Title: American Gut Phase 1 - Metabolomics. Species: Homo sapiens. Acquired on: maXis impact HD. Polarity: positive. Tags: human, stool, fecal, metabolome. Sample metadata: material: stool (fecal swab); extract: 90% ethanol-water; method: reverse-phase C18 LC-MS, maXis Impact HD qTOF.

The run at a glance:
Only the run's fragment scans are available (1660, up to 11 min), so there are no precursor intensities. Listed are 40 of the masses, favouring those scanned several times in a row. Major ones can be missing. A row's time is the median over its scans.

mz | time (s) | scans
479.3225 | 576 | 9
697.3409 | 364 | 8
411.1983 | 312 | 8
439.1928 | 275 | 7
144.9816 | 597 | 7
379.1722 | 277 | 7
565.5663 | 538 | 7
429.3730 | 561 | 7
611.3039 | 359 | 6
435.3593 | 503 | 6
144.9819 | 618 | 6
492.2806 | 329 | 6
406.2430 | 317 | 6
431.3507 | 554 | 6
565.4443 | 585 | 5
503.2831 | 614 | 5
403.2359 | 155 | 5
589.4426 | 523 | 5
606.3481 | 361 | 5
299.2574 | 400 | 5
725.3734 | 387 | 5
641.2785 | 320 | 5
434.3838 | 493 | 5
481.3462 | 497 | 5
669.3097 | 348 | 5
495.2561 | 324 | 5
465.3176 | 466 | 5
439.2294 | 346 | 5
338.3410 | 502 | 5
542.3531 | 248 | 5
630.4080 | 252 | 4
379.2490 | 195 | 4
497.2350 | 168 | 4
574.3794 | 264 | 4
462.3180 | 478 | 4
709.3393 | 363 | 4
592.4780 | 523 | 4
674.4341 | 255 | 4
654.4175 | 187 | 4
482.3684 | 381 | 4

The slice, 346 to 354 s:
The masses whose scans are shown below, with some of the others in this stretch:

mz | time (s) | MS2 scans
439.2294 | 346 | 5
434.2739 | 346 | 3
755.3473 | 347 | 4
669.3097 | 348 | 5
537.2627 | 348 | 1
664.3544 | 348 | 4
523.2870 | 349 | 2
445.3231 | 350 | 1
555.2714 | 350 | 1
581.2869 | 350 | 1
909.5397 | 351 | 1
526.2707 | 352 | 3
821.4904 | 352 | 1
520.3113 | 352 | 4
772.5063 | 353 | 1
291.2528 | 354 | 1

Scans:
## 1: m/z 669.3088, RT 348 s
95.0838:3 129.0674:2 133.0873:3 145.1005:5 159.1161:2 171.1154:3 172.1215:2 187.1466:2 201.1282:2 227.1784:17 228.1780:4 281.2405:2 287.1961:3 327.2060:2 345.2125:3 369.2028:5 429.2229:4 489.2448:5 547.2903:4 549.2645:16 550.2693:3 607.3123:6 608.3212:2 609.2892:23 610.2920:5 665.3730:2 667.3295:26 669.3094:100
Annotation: Tentative composition C31H50NaO14+. Confidence 0.71.
Peak assignments: 145.1005 = C11H13+; 159.1161 = C12H15+; 201.1282 = C14H17O+; 227.1784 = C17H23+; 287.1961 = C17H28NaO2+; 369.2028 = C21H30NaO4+; 429.2229 = C23H34NaO6+; 489.2448 = C25H38NaO8+; 547.2903 = C30H43O9+; 549.2645 = C27H42NaO10+; 669.3094 = precursor

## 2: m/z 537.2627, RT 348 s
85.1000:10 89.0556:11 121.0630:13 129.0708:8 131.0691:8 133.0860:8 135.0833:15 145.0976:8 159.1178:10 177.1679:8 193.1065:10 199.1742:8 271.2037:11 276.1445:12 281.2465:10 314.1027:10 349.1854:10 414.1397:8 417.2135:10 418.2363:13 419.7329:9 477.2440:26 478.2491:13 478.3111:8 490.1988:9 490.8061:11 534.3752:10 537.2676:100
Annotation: Low-mass fragments fit 133.0860 C6H13O3+, 85.1000 C6H13+.

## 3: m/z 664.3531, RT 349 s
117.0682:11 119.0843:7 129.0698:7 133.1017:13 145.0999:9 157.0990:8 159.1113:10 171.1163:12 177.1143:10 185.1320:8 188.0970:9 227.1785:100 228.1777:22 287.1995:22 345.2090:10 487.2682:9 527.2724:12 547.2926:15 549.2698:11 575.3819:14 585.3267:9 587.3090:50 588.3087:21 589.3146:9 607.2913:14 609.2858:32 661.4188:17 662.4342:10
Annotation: Tentative composition C31H54NO14+. Another ion of the same compound would help confirm this. Confidence 0.78.
Peak assignments: 119.0843 = C9H11+; 129.0698 = C10H9+; 133.1017 = C10H13+; 145.0999 = C11H13+; 171.1163 = C13H15+; 185.1320 = C14H17+; 227.1785 = C17H23+; 287.1995 = C19H27O2+; 487.2682 = C28H39O7+; 527.2724 = C26H41NO10+•; 547.2926 = C23H47O14+; 549.2698 = C29H41O10+; 585.3267 = C30H49O11+ (loss of CH5NO3); 607.2913 = C28H47O14+ (loss of C3H7N)

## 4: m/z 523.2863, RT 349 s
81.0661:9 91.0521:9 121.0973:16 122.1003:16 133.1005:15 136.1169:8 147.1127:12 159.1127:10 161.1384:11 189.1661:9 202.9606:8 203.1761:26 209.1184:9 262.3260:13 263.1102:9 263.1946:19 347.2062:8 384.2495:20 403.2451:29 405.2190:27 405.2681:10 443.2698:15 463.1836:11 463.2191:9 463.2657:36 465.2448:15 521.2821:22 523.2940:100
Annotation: Neutral losses: C2H4O2 to 463.2657. Low-mass fragments fit 161.1384 C6H17N4O+, 133.1005 C10H13+.

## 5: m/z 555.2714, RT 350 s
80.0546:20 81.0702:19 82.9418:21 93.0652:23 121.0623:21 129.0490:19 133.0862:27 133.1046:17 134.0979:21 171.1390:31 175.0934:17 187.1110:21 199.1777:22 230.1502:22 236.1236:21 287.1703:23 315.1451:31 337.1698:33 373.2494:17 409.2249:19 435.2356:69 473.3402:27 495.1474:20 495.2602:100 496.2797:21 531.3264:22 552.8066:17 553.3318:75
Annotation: Low-mass fragments fit 133.0862 C6H13O3+, 81.0702 C6H9+.

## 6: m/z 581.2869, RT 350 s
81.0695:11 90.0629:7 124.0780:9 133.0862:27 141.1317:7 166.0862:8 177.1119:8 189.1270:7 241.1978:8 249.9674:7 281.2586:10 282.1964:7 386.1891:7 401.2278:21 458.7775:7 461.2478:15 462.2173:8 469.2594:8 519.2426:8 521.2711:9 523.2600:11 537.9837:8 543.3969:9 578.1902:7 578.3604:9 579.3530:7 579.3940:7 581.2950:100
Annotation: Low-mass fragments fit 133.0862 C6H13O3+, 81.0695 C6H9+.

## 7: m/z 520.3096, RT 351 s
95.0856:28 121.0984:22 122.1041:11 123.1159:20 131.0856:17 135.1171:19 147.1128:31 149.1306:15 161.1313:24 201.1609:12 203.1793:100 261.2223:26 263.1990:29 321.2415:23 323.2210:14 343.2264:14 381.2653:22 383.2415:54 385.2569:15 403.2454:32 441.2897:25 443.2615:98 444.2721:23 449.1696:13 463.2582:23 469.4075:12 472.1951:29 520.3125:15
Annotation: The ion is C25H46NO10+. A better scan would help confirm this. Confidence 0.91.
Peak assignments: 95.0856 = C7H11+; 123.1159 = C9H15+; 131.0856 = C10H11+; 135.1171 = C10H15+; 161.1313 = C12H17+; 203.1793 = C15H23+; 261.2223 = C18H29O+; 263.1990 = C17H27O2+; 321.2415 = C20H33O3+; 323.2210 = C19H31O4+; 343.2264 = C22H31O3+; 383.2415 = C21H35O6+; 385.2569 = C21H37O6+; 403.2454 = C24H35O5+; 443.2615 = C23H39O8+ (loss of C2H7NO2); 444.2721 = C23H40O8+•; 520.3125 = precursor

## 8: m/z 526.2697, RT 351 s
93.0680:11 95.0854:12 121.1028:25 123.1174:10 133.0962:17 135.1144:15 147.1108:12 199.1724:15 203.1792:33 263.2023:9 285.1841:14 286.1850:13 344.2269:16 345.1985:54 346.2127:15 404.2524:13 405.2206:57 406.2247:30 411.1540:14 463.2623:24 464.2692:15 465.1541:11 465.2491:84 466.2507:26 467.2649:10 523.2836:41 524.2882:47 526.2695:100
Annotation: Low-mass fragments fit 133.0962 C5H13N2O2+, 123.1174 C9H15+, 95.0854 C7H11+.

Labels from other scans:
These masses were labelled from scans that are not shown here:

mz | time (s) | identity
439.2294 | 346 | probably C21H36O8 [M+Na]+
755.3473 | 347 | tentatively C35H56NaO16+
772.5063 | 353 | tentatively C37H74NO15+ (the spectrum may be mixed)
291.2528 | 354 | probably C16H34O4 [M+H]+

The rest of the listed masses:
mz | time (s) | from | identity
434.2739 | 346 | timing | probably [M+NH4]+ of the molecule that gives 439.2294 (C21H36O8)
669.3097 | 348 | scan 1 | tentatively C31H50NaO14+
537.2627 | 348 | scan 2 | unknown
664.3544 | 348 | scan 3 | tentatively C31H54NO14+
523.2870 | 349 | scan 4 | unknown
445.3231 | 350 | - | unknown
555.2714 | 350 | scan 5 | unknown
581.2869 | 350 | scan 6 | unknown
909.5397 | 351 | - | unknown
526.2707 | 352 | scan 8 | unknown
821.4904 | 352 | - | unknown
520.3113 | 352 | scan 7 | probably C25H46NO10+

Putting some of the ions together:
- At 346 s, 2 masses probably come from one molecule, C21H36O8: 439.2294 [M+Na]+ and 434.2739 [M+NH4]+.